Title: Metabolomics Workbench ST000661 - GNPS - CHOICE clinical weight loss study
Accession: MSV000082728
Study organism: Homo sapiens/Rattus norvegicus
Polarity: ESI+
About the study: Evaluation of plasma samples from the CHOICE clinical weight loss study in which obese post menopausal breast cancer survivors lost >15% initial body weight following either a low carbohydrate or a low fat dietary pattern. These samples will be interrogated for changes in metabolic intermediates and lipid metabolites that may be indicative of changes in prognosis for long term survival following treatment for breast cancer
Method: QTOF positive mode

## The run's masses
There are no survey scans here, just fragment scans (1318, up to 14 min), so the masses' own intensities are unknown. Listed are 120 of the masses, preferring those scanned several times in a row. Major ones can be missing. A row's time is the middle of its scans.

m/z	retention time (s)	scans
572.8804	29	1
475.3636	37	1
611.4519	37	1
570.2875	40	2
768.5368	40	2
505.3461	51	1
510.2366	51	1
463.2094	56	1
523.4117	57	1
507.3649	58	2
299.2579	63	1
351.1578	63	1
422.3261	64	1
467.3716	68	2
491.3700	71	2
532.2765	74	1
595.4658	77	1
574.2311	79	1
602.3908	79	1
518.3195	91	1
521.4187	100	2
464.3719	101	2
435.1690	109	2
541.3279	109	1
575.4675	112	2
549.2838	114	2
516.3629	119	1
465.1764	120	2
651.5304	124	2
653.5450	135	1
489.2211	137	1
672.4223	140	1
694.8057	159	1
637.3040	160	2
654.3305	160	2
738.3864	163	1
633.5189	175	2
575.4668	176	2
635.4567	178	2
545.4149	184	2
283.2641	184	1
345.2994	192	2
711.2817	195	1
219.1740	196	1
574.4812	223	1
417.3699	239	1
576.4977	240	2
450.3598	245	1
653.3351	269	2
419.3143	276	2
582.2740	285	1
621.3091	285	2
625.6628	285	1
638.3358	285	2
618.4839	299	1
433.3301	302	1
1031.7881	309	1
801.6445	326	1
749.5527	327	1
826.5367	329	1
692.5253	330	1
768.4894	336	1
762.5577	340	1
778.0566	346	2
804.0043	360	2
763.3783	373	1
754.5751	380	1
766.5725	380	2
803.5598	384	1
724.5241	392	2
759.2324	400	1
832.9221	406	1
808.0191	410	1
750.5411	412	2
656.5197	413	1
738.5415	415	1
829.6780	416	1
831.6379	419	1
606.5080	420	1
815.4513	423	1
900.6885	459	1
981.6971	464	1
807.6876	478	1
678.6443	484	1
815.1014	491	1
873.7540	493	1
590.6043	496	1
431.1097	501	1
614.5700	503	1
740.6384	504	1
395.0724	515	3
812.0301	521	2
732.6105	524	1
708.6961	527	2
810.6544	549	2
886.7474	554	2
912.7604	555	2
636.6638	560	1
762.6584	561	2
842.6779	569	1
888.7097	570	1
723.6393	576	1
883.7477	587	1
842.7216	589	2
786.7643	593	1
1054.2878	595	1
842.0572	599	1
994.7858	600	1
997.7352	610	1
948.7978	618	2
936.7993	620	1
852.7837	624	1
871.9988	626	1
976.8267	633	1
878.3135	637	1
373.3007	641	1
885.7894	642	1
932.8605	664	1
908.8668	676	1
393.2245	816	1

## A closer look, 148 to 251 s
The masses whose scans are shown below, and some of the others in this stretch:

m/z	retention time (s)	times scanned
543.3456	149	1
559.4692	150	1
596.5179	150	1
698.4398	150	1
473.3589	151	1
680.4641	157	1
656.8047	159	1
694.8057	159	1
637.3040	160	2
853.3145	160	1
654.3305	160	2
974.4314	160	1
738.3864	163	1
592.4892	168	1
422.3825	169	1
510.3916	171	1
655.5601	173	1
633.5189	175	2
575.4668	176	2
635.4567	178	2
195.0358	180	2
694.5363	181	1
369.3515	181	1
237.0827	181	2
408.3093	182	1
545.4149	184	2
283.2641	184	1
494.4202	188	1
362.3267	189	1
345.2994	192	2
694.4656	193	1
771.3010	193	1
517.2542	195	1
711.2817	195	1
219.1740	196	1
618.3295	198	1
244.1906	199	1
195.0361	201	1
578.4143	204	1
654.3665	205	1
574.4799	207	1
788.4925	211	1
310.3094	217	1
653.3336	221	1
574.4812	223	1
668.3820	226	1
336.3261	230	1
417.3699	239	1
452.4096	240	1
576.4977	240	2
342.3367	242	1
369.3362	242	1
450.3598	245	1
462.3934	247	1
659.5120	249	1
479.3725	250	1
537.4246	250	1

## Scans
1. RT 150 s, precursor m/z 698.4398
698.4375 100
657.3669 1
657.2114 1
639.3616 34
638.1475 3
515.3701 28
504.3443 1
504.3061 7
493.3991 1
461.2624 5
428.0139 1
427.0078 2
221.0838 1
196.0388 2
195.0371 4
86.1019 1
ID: Tentative composition C35H66NNaO9P+.
Fragment ions: m/z 504.3061 C23H48NNaO7P+; m/z 639.3616 C32H57NaO9P+ (C3H9N lost); m/z 698.4375 precursor

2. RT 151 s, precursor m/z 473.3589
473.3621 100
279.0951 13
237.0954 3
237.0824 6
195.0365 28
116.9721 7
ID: Tentative composition C28H50NaO4+. This ion alone may not settle the call.

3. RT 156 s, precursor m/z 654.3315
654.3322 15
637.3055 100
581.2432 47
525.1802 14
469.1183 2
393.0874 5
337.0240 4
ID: [M+NH4]+ of C33H50O8P2; best candidate, uncertain: CC(C)(C)c1ccc(OP2(=O)OCC3(CO2)COP(=O)(Oc2ccc(C(C)(C)C)cc2C(C)(C)C)OC3)c(C(C)(C)C)c1.
Fragment ions: m/z 393.0874 C15H23O8P2+; m/z 525.1802 C25H35O8P2+; m/z 581.2432 C29H43O8P2+ (C4H11N lost); m/z 637.3055 C33H51O8P2+ (NH3 lost); m/z 654.3322 precursor
Possible structures for C33H50O8P2 [M+NH4]+ (probability): CC(C)(C)c1ccc(OP2(=O)OCC3(CO2)COP(=O)(Oc2ccc(C(C)(C)C)cc2C(C)(C)C)OC3)c(C(C)(C)C)c1: 0.63; none of these: 0.37

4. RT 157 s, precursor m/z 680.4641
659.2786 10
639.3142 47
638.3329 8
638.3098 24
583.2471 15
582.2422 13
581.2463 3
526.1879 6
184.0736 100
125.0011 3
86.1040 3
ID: [M+H]+ of PC O-30:6, C38H66NO7P (rule-based lipid annotation).
Fragment ions: m/z 184.0736 C5H15NO4P+

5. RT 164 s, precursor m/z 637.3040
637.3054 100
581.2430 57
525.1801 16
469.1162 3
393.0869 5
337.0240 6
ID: Elutes with scan 3, and the two masses fit one molecule, C33H50O8P2, as [M+NH4]+ there and [M+H]+ here. The ion is then C33H51O8P2+.
Fragment ions: m/z 337.0240 C11H15O8P2+; m/z 393.0869 C15H23O8P2+; m/z 469.1162 C21H27O8P2+; m/z 525.1801 C25H35O8P2+; m/z 581.2430 C29H43O8P2+ (C4H8 lost); m/z 637.3054 precursor

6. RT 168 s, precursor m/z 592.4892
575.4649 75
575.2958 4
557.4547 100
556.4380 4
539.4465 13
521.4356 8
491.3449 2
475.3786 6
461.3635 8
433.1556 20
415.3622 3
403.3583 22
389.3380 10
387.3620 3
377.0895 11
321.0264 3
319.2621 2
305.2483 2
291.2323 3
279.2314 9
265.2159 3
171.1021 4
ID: Ion C36H66NO5+, likely [M+NH4]+ of C36H62O5; structure open.
Fragment ions: m/z 279.2314 C18H31O2+; m/z 403.3583 C27H47O2+; m/z 461.3635 C29H49O4+; m/z 475.3786 C30H51O4+; m/z 521.4356 C36H57O2+; m/z 539.4465 C36H59O3+ (2 H2O + NH3 lost); m/z 557.4547 C36H61O4+ (H2O + NH3 lost)

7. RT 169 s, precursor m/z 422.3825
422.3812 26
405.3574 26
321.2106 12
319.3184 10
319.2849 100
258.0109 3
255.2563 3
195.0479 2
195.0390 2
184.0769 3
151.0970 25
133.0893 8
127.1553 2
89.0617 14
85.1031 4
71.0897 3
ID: Ion C23H52NO5+, likely [M+NH4]+ of C23H48O5; structure open. Class: Organooxygen compounds.
Fragment ions: m/z 151.0970 C6H15O4+; m/z 319.2849 C18H39O4+; m/z 405.3574 C23H49O5+ (NH3 lost); m/z 422.3812 precursor

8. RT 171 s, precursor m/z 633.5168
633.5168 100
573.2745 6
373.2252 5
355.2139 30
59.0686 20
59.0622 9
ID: Tentative composition C38H69N2O5+. This ion alone may not settle the call.

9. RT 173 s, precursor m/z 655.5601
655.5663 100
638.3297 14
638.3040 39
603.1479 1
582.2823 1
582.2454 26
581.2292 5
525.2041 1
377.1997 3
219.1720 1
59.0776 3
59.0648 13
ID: Tentative composition C38H75N2O6+. This ion alone may not settle the call.

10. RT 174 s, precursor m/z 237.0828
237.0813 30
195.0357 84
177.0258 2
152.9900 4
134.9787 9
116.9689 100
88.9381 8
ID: Reads as inorganic or metal-containing ion.

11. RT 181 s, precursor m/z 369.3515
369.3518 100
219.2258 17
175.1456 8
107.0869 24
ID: Tentative composition C27H45+. This scan alone may not settle the call.

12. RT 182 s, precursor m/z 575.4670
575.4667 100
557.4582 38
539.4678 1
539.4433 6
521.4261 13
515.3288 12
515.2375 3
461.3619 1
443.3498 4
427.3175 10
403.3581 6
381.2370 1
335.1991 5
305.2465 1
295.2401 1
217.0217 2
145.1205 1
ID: Tentative composition C36H63O5+. This scan alone may not settle the call.

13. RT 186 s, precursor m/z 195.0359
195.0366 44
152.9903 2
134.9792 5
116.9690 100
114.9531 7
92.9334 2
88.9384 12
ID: Reads as inorganic or metal-containing ion.

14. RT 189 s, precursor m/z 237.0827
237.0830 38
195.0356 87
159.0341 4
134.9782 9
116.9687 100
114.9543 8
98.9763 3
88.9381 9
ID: Reads as inorganic or metal-containing ion.

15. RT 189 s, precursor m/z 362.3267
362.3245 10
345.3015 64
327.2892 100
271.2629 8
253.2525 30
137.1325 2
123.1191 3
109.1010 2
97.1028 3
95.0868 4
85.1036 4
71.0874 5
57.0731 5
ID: Likely the lipid MG 17:0 (C20H40O4, [M+NH4]+).
Fragment ions: m/z 253.2525 C17H33O+; m/z 271.2629 C17H35O2+ (C3H9NO2 lost); m/z 327.2892 C20H39O3+ (H2O + NH3 lost); m/z 345.3015 C20H41O4+ (NH3 lost); m/z 362.3245 precursor

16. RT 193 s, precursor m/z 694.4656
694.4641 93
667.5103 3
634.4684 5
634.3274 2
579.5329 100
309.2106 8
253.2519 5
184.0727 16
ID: Tentative composition C35H69NO10P+.

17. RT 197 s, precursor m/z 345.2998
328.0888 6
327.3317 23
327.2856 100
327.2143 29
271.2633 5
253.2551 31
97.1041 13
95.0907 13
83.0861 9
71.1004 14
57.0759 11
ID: Comes out with scan 15, and together they fit one molecule, C20H40O4, as [M+NH4]+ there and [M+H]+ here. The ion is then C20H41O4+.

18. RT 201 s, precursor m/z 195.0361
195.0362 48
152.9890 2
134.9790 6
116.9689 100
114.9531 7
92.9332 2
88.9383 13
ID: Reads as inorganic or metal-containing ion.

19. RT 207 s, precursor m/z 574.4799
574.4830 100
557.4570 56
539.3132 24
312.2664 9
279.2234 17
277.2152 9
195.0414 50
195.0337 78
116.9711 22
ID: Tentative composition C36H64NO4+. This scan alone may not settle the call.

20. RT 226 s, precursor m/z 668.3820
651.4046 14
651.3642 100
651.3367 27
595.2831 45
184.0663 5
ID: No confident match or formula.

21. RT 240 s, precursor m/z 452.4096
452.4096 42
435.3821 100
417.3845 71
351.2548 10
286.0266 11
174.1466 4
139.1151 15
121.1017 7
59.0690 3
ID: Tentative composition C28H54NO3+.

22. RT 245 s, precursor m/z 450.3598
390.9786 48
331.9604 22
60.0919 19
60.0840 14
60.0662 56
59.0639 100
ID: Tentative composition C27H48NO4+.

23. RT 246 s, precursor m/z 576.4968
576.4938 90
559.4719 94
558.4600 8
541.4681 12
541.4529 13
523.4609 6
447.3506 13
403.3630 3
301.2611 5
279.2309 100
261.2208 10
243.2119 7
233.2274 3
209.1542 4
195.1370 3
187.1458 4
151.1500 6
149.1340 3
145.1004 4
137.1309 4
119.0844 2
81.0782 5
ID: Precursor loses NH3 to 559.4719. Candidate ion formulas, none certain: C36H66NO4+ 0.90. If right, neutral C36H62O4, [M+NH4]+. If C36H66NO4+: assigned product ions: 559.4719 C36H63O4+, 279.2309 C18H31O2+, 261.2208 C18H29O+, 243.2119 C18H27+.

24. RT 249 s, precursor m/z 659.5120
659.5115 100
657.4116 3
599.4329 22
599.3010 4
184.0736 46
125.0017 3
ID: [M+H]+ of SM 31:2;O2, C36H71N2O6P (rule-based lipid annotation).
Fragment ions: m/z 184.0736 C5H15NO4P+; m/z 599.4329 C33H62NO6P+•; m/z 659.5115 precursor

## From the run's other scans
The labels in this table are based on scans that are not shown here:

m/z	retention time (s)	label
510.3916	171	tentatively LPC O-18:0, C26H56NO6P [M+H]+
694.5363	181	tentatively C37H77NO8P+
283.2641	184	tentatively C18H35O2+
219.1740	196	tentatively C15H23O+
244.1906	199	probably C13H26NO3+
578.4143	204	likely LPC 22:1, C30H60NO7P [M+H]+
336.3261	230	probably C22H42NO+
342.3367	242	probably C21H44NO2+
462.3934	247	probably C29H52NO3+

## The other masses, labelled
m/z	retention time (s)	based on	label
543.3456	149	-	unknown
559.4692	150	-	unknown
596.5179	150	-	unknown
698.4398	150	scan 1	tentatively C35H66NNaO9P+
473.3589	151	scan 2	tentatively C28H50NaO4+
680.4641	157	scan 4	PC O-30:6, C38H66NO7P [M+H]+
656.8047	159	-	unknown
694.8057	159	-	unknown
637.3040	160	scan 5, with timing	probably [M+H]+ of the molecule that gives 654.3305 (C33H50O8P2), usually a lab contaminant
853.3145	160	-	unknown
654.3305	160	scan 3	tentatively CC(C)(C)c1ccc(OP2(=O)OCC3(CO2)COP(=O)(Oc2ccc(C(C)(C)C)cc2C(C)(C)C)OC3)c(C(C)(C)C)c1, C33H50O8P2 [M+NH4]+, usually a lab contaminant
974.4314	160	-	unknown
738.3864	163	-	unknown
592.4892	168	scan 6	probably C36H62O5 [M+NH4]+
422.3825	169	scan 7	probably C23H48O5 [M+NH4]+
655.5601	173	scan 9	tentatively C38H75N2O6+
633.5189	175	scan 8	tentatively C38H69N2O5+
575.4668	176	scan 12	tentatively C36H63O5+
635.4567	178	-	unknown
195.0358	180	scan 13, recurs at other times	probably an inorganic or metal-containing ion (perhaps background, or a peak's tail)
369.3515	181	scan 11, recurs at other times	tentatively C27H45+ (perhaps background, or a peak's tail)
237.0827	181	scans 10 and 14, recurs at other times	probably an inorganic or metal-containing ion (perhaps background, or a peak's tail)
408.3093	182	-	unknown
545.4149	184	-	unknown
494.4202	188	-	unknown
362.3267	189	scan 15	likely MG 17:0, C20H40O4 [M+NH4]+
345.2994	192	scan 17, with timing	probably [M+H]+ of the molecule that gives 362.3267 (likely MG 17:0)
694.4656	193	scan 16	tentatively C35H69NO10P+
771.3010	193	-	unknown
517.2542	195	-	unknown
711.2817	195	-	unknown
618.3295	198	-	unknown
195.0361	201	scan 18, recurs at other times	probably an inorganic or metal-containing ion (perhaps background, or a peak's tail)
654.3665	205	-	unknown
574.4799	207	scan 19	tentatively C36H64NO4+
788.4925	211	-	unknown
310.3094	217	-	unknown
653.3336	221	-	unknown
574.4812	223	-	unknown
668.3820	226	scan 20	unknown
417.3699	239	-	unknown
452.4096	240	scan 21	tentatively C28H54NO3+
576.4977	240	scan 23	unknown
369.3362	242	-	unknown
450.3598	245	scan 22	tentatively C27H48NO4+
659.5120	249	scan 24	SM 31:2;O2, C36H71N2O6P [M+H]+
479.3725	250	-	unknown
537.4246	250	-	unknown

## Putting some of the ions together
- At 160 s, 2 masses probably come from one molecule, tentatively CC(C)(C)c1ccc(OP2(=O)OCC3(CO2)COP(=O)(Oc2ccc(C(C)(C)C)cc2C(C)(C)C)OC3)c(C(C)(C)C)c1 (C33H50O8P2), usually a lab contaminant: 654.3305 [M+NH4]+ and 637.3040 [M+H]+.
- At 189 s, 2 masses probably come from one molecule, likely MG 17:0 (C20H40O4): 362.3267 [M+NH4]+ and 345.2994 [M+H]+.